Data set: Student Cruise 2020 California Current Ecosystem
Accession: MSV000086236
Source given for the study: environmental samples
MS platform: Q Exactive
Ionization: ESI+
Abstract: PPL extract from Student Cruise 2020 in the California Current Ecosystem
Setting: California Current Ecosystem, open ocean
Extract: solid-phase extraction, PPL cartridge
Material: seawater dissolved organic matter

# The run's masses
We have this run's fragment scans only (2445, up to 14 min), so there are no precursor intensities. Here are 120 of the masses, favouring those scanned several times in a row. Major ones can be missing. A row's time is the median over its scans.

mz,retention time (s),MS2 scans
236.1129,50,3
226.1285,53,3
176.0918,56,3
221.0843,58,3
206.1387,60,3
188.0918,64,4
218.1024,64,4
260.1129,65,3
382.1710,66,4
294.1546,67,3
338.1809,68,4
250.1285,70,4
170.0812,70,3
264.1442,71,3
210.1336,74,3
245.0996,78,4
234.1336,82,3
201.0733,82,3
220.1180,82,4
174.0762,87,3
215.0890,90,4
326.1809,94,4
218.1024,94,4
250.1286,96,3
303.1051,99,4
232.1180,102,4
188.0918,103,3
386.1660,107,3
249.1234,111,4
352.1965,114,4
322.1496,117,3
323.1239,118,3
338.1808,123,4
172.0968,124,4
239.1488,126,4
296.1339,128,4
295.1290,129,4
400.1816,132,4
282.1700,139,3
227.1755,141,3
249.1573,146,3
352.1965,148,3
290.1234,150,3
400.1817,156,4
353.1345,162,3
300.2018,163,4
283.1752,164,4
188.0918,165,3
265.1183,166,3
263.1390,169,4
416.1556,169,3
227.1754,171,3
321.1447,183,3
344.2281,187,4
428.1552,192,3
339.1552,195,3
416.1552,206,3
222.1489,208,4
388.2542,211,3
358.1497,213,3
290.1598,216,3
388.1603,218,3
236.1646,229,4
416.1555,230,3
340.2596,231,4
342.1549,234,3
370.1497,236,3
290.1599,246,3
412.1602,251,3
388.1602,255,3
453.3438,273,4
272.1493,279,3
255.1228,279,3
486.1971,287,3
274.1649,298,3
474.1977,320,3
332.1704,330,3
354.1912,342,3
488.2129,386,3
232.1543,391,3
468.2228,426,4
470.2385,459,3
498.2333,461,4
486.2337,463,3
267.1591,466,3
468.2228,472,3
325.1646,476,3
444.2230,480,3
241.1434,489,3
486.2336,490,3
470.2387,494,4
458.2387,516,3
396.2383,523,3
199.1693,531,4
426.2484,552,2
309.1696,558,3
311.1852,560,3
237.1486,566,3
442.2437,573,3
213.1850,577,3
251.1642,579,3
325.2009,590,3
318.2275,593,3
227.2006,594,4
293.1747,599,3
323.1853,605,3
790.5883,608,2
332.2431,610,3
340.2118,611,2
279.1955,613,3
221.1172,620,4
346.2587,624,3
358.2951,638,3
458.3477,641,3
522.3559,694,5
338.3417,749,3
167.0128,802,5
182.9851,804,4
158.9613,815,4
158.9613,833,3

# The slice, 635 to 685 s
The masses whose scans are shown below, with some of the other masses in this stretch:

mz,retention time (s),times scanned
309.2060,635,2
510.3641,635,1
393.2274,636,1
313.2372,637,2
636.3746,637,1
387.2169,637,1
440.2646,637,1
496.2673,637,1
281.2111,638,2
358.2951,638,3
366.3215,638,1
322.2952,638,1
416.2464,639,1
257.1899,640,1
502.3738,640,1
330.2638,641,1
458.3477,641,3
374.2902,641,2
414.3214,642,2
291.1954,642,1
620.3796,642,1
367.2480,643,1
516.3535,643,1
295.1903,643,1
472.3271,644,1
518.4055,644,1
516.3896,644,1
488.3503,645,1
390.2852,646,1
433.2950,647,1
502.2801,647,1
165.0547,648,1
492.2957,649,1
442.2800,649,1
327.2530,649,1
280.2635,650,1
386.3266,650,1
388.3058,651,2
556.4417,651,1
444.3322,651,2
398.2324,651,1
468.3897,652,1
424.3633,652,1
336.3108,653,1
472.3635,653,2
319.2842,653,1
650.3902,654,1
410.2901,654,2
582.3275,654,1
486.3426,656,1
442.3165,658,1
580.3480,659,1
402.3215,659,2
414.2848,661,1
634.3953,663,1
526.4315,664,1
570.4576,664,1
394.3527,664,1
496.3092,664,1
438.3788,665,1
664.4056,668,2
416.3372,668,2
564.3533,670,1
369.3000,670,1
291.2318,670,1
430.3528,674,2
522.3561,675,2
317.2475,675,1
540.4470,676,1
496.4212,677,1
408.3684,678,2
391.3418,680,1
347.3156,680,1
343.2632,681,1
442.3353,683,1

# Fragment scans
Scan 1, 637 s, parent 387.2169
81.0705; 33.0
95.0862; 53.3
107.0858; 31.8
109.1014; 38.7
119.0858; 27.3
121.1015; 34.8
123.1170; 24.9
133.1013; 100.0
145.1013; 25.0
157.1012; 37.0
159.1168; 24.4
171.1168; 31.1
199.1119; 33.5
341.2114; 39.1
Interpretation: Assigned ions: 341.2114 C22H29O3+, 133.1013 C10H13+, 95.0862 C7H11+. Ion formula C23H31O5+; adduct and structure open.

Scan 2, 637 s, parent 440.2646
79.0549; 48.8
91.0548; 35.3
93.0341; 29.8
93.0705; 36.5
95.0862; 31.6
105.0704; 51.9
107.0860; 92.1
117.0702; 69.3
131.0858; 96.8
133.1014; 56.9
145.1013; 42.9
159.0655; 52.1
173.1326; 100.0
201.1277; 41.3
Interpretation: Ion C23H38NO7+, likely [M+NH4]+ of C23H34O7; structure open.

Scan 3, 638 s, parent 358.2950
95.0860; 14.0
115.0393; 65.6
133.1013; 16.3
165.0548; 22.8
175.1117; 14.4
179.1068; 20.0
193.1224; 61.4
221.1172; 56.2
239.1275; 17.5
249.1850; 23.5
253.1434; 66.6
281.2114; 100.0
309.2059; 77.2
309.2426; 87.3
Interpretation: Ion C20H40NO4+, likely [M+NH4]+ of C20H36O4; structure open. This scan alone may not settle the call.

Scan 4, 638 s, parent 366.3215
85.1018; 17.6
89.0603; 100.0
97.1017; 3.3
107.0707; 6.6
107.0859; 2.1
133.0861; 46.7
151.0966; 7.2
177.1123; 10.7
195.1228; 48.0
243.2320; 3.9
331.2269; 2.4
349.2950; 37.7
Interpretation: Assigned ions: 349.2950 C19H41O5+, 195.1228 C8H19O5+, 85.1018 C6H13+. Ion C19H44NO5+, likely [M+NH4]+ of C19H40O5; structure open. Likely class: Organooxygen compounds.
Ranked candidates for C19H40O5 [M+NH4]+: 0.49 2-[2-[2-(2-undecoxyethoxy)ethoxy]ethoxy]ethanol, CCCCCCCCCCCOCCOCCOCCOCCO | 0.51 something else

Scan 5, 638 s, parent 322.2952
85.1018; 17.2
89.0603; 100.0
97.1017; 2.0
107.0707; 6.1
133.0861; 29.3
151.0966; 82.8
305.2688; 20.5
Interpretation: Precursor loses NH3 to 305.2688. Assigned product ions: 305.2688 C17H37O4+, 151.0966 C6H15O4+, 107.0707 C4H11O3+, 85.1018 C6H13+. Tentatively 2-[2-(2-undecoxyethoxy)ethoxy]ethanol, CCCCCCCCCCCOCCOCCOCCO or a related isomer (C17H36O4, [M+NH4]+). Likely class: Organooxygen compounds.

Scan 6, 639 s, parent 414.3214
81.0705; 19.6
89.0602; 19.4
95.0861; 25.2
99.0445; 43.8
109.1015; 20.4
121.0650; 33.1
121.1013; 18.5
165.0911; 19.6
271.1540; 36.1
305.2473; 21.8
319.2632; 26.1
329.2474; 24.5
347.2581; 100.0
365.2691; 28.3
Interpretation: Ion C23H44NO5+, likely [M+NH4]+ of C23H40O5; structure open. This scan alone may not settle the call.

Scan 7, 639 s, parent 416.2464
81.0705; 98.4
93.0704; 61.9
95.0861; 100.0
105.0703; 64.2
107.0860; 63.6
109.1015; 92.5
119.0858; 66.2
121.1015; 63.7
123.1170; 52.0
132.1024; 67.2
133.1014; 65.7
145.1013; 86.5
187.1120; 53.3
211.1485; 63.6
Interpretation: Tentative composition C21H38NO5S+. This scan alone may not settle the call.

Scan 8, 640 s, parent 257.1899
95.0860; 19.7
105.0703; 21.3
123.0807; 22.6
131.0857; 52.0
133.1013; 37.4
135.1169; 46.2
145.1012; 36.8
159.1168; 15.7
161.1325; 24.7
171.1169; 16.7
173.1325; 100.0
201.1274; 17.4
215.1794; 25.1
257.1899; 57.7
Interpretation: Ion formula C18H25O+; adduct and structure open.

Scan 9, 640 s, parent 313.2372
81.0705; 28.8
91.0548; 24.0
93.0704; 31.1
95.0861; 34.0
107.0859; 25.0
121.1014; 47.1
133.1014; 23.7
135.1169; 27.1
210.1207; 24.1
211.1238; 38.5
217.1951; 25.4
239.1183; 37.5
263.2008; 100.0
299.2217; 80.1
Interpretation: Assigned product ions: 299.2217 C17H31O4+, 263.2008 C17H27O2+, 121.1014 C9H13+. Ion C18H33O4+, likely [M+H]+ of C18H32O4; structure open.

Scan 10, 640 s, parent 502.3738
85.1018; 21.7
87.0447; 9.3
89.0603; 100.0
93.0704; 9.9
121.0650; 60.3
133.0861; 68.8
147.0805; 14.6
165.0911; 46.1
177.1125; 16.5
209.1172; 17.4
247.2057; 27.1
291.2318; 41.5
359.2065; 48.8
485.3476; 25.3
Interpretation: Precursor loses NH3 to 485.3476. Fragment formulas: 359.2065 C18H31O7+, 121.0650 C8H9O+. Ion C27H52NO7+, likely [M+NH4]+ of C27H48O7; structure open. Likely class: Benzene and substituted derivatives.
Ranked candidates for C27H48O7 [M+NH4]+: 0.21 CCCCCCC(C)(C)c1ccc(OCCOCCOCCOCCOCCOCCO)cc1 | 0.14 CCCCCCCCCc1ccc(OCCOCCOCCOCCOCCOCCO)cc1 | 0.65 something else

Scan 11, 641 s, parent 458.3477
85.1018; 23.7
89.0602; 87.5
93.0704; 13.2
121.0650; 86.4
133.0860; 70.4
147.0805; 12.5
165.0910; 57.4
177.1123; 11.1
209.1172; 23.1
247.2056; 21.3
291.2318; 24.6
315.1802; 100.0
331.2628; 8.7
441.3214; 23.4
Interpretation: Precursor loses NH3 to 441.3214. Ion formula C25H48NO6+; adduct and structure open. Likely class: Benzene and substituted derivatives.

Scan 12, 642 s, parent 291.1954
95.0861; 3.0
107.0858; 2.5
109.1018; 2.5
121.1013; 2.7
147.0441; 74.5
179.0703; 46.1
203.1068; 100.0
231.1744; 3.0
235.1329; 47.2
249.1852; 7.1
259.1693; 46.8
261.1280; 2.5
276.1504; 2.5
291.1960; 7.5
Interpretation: Precursor loses CH4O to 259.1693, C4H8 to 235.1329. Assigned ions: 259.1693 C17H23O2+, 235.1329 C14H19O3+, 203.1068 C13H15O2+, 147.0441 C9H7O2+. Tentatively COC(=O)C=Cc1cc(C(C)(C)C)c(O)c(C(C)(C)C)c1 or a related isomer (C18H26O3, [M+H]+).
Ranked candidates for C18H26O3 [M+H]+: 0.27 COC(=O)C=Cc1cc(C(C)(C)C)c(O)c(C(C)(C)C)c1 | 0.03 COC(=O)C=Cc1cc(C(C)(C)C)cc(C(C)(C)C)c1O | 0.70 something else

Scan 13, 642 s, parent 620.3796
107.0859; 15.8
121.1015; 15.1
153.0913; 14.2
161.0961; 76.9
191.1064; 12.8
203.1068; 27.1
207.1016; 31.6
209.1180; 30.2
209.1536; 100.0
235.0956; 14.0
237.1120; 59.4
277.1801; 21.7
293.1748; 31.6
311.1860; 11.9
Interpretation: Fragments: 293.1748 C17H25O4+, 237.1120 C13H17O4+, 209.1536 C13H21O2+, 209.1180 C12H17O3+, 207.1016 C12H15O3+, 161.0961 C11H13O+. Ion C34H54NO9+, likely [M+NH4]+ of C34H50O9; structure open.

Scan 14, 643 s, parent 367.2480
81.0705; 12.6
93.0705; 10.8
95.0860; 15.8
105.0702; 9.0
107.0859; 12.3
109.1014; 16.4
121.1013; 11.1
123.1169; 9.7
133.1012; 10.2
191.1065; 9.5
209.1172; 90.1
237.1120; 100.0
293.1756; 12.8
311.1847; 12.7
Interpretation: Fragment formulas: 237.1120 C13H17O4+, 209.1172 C12H17O3+, 109.1014 C8H13+. Ion C21H35O5+, likely [M+H]+ of C21H34O5; structure open.

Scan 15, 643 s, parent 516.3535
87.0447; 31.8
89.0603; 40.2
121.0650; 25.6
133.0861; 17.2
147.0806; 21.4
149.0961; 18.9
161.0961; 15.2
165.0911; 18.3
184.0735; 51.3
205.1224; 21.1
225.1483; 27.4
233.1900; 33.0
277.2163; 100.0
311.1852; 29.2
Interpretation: Low-mass fragments fit 149.0961 C10H13O+, 147.0806 C10H11O+, 121.0650 C8H9O+, 89.0603 C4H9O2+, 87.0447 C4H7O2+. Often a marker: 89.0603 (polyethylene glycol unit); isomers are possible.

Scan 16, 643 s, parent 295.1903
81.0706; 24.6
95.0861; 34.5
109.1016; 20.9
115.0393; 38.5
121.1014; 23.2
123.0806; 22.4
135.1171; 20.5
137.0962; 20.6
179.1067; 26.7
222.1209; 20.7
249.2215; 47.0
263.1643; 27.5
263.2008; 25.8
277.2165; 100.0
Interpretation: Precursor loses CH4O to 263.1643. Fragment formulas: 263.1643 C16H23O3+, 179.1067 C11H15O2+, 121.1014 C9H13+, 115.0393 C5H7O3+, 95.0861 C7H11+, 81.0706 C6H9+. Ion formula C17H27O4+; adduct and structure open.

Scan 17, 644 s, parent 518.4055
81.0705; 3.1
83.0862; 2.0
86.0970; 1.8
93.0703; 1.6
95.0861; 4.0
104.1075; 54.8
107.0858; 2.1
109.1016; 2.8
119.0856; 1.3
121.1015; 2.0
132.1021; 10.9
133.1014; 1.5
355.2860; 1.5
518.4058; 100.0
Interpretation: Fragments: 132.1021 C6H14NO2+, 104.1075 C5H14NO+. Tentatively LDGCC 18:0, CCCCCCCCCCCCCCCCCC(=O)OCC(O)COC(OCC[N+](C)(C)C)C(=O)[O-] or a related isomer (C28H55NO7, [M+H]+).

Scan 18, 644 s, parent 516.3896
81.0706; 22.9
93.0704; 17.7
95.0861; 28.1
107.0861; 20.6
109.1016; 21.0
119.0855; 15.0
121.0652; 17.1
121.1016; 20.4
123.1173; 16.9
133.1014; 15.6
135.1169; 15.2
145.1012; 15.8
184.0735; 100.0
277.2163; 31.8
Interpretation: Low-mass fragments fit 121.1016 C9H13+, 109.1016 C8H13+, 107.0861 C8H11+, 95.0861 C7H11+, 81.0706 C6H9+.

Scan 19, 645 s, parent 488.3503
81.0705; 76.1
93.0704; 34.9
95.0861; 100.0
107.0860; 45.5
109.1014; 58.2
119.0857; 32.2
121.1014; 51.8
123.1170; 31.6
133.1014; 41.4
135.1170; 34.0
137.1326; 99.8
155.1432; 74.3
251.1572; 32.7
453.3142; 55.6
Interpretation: Precursor loses H2O + NH3 to 453.3142. Low-mass fragments fit 155.1432 C10H19O+, 137.1326 C10H17+, 109.1014 C8H13+, 95.0861 C7H11+, 81.0705 C6H9+.

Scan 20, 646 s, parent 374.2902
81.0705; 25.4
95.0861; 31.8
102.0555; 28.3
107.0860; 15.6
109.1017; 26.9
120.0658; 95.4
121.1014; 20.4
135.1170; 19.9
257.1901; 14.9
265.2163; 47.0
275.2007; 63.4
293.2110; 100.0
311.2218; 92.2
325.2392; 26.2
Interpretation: Ion formula C20H40NO5+; adduct and structure open.

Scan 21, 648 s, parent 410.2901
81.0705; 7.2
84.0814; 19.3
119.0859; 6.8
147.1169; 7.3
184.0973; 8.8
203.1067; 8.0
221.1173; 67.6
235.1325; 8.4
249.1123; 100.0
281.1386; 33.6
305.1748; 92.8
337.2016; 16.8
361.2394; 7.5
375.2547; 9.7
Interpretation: Ion C23H40NO5+, likely [M+NH4]+ of C23H36O5; structure open. Much of the strong signal is not assigned to this ion.

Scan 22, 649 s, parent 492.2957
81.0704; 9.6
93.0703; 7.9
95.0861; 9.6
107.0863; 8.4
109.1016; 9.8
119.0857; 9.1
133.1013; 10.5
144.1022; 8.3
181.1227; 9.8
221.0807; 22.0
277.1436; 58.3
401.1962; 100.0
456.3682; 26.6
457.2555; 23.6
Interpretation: Tentative composition C27H42NO7+. This scan alone may not settle the call.

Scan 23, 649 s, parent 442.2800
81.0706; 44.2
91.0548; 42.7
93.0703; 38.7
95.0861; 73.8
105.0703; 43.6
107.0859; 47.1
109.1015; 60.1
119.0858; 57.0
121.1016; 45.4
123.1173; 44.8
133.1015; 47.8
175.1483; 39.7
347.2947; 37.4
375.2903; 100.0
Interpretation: Ion C23H40NO7+, likely [M+NH4]+ of C23H36O7; structure open. This scan alone may not settle the call.

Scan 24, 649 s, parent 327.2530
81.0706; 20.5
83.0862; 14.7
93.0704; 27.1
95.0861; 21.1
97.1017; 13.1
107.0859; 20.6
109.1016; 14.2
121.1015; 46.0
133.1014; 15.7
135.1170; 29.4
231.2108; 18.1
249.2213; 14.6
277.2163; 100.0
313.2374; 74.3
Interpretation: Ion C19H35O4+, likely [M+H]+ of C19H34O4; structure open. Likely class: Fatty Acyls.

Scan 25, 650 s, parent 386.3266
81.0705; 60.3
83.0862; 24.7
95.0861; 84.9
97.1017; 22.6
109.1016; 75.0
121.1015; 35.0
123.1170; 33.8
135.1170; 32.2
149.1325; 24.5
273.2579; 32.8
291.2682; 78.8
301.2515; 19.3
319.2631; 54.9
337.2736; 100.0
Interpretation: Ion C22H44NO4+, likely [M+NH4]+ of C22H40O4; structure open. Likely class: Fatty Acyls.

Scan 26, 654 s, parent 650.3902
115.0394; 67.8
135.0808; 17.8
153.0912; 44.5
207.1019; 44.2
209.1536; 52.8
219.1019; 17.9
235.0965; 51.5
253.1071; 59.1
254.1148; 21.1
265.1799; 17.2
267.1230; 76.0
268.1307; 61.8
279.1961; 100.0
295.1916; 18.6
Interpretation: Low-mass fragments fit 135.0808 C9H11O+, 115.0394 C5H7O3+.

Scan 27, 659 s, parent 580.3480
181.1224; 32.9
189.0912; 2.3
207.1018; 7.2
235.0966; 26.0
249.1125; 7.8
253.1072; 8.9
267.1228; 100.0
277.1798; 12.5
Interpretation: Tentative composition C31H50NO9+. This ion alone may not settle the call.

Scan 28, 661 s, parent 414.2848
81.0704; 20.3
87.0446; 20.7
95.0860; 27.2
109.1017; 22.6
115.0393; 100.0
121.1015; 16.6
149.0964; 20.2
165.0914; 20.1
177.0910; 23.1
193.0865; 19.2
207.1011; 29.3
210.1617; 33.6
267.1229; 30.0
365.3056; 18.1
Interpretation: Tentative composition C22H40NO6+.

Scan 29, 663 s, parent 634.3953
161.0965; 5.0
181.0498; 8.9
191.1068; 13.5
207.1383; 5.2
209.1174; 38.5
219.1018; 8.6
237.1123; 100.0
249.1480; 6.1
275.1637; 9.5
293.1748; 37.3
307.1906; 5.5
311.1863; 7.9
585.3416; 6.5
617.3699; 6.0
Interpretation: Ion C35H56NO9+, likely [M+NH4]+ of C35H52O9; structure open.

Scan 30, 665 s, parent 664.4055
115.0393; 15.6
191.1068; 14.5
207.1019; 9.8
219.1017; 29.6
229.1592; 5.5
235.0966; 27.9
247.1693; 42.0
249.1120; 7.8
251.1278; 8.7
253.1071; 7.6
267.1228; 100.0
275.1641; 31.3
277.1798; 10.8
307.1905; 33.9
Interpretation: Fragment formulas: 267.1228 C14H19O5+, 247.1693 C16H23O2+. Tentative composition C36H58NO10+.

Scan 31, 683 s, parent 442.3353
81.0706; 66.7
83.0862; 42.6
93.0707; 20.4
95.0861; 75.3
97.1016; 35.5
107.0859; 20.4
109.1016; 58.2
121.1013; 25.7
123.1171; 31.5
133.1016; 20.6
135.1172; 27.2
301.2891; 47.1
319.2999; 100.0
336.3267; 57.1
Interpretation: Low-mass fragments fit 109.1016 C8H13+, 97.1016 C7H13+, 95.0861 C7H11+, 83.0862 C6H11+, 81.0706 C6H9+. Tentative formulas, best first: C25H48NO3S+ 0.72. The first would be C25H47NO3S as [M+H]+.

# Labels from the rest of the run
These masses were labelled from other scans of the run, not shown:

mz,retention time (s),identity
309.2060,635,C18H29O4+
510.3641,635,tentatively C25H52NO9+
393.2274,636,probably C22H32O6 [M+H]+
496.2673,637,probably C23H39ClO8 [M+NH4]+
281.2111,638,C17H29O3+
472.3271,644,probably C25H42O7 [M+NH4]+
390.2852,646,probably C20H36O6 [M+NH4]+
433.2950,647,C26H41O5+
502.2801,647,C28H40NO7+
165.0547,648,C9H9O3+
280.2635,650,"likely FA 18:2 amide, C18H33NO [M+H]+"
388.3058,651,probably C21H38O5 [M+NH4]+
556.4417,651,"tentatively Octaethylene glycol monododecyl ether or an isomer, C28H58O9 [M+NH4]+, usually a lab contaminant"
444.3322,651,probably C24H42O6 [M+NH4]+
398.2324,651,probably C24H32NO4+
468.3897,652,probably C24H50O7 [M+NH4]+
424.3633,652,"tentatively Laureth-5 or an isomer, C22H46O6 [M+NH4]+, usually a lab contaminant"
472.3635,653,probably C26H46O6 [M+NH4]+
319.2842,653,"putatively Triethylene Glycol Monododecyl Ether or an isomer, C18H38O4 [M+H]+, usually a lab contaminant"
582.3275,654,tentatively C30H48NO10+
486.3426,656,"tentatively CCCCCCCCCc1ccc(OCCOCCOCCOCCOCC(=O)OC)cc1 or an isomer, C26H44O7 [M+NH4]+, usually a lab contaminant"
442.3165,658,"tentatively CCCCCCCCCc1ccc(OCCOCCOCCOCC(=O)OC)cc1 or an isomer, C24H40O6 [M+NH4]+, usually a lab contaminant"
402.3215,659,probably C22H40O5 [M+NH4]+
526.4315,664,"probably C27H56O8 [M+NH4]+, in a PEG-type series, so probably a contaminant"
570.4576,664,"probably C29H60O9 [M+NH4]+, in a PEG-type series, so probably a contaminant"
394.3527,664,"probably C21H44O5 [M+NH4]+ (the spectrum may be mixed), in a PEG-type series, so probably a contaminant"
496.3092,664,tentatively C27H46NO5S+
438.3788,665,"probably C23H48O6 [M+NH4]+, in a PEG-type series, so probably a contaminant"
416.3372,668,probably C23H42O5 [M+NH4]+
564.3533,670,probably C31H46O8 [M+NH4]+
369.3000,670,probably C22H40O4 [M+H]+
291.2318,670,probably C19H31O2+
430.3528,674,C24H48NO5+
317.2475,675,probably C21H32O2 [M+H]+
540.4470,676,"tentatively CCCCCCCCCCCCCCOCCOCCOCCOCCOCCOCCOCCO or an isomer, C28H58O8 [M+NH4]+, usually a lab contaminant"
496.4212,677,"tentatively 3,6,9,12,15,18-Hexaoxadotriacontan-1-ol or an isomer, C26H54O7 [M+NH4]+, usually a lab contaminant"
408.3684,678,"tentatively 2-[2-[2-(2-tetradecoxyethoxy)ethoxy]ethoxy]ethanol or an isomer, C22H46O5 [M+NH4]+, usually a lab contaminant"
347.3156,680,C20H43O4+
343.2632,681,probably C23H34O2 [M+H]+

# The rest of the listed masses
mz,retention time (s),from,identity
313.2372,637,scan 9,probably C18H32O4 [M+H]+
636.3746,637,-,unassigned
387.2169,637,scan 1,C23H31O5+
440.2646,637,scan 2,probably C23H34O7 [M+NH4]+
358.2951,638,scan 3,probably C20H36O4 [M+NH4]+
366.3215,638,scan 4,probably C19H40O5 [M+NH4]+
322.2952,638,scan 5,"tentatively 2-[2-(2-undecoxyethoxy)ethoxy]ethanol or an isomer, C17H36O4 [M+NH4]+, usually a lab contaminant"
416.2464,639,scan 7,tentatively C21H38NO5S+
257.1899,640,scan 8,C18H25O+
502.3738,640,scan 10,probably C27H48O7 [M+NH4]+
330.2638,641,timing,probably [M+NH4]+ of the molecule that gives 313.2372 (C18H32O4)
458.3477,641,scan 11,C25H48NO6+
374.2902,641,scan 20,C20H40NO5+
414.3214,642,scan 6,probably C23H40O5 [M+NH4]+
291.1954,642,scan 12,"tentatively COC(=O)C=Cc1cc(C(C)(C)C)c(O)c(C(C)(C)C)c1 or an isomer, C18H26O3 [M+H]+, usually a lab contaminant"
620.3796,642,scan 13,probably C34H50O9 [M+NH4]+
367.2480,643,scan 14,probably C21H34O5 [M+H]+
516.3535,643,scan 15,unassigned
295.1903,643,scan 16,C17H27O4+
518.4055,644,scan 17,"tentatively LDGCC 18:0 or an isomer, C28H55NO7 [M+H]+"
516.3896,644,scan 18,unassigned
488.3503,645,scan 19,unassigned
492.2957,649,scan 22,tentatively C27H42NO7+
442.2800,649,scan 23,probably C23H36O7 [M+NH4]+
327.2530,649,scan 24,probably C19H34O4 [M+H]+
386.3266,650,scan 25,probably C22H40O4 [M+NH4]+
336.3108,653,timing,"probably [M+NH4]+ of the molecule that gives 319.2842 (putatively Triethylene Glycol Monododecyl Ether or an isomer), usually a lab contaminant"
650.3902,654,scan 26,unassigned
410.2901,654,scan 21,probably C23H36O5 [M+NH4]+ (the spectrum may be mixed)
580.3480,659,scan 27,tentatively C31H50NO9+
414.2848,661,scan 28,tentatively C22H40NO6+
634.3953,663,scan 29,probably C35H52O9 [M+NH4]+
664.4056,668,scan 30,tentatively C36H58NO10+
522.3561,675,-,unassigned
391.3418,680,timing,"probably [M+H]+ of the molecule that gives 408.3684 (C22H46O5), usually a lab contaminant"
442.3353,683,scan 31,unassigned

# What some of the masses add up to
- At 637 s, 2 masses probably come from one molecule, C18H32O4: 313.2372 [M+H]+ and 330.2638 [M+NH4]+.
- At 653 s, 2 masses probably come from one molecule, putatively Triethylene Glycol Monododecyl Ether or an isomer (C18H38O4), usually a lab contaminant: 319.2842 [M+H]+ and 336.3108 [M+NH4]+.
- At 678 s, 2 masses probably come from one molecule, tentatively 2-[2-[2-(2-tetradecoxyethoxy)ethoxy]ethoxy]ethanol or an isomer (C22H46O5), usually a lab contaminant: 408.3684 [M+NH4]+ and 391.3418 [M+H]+.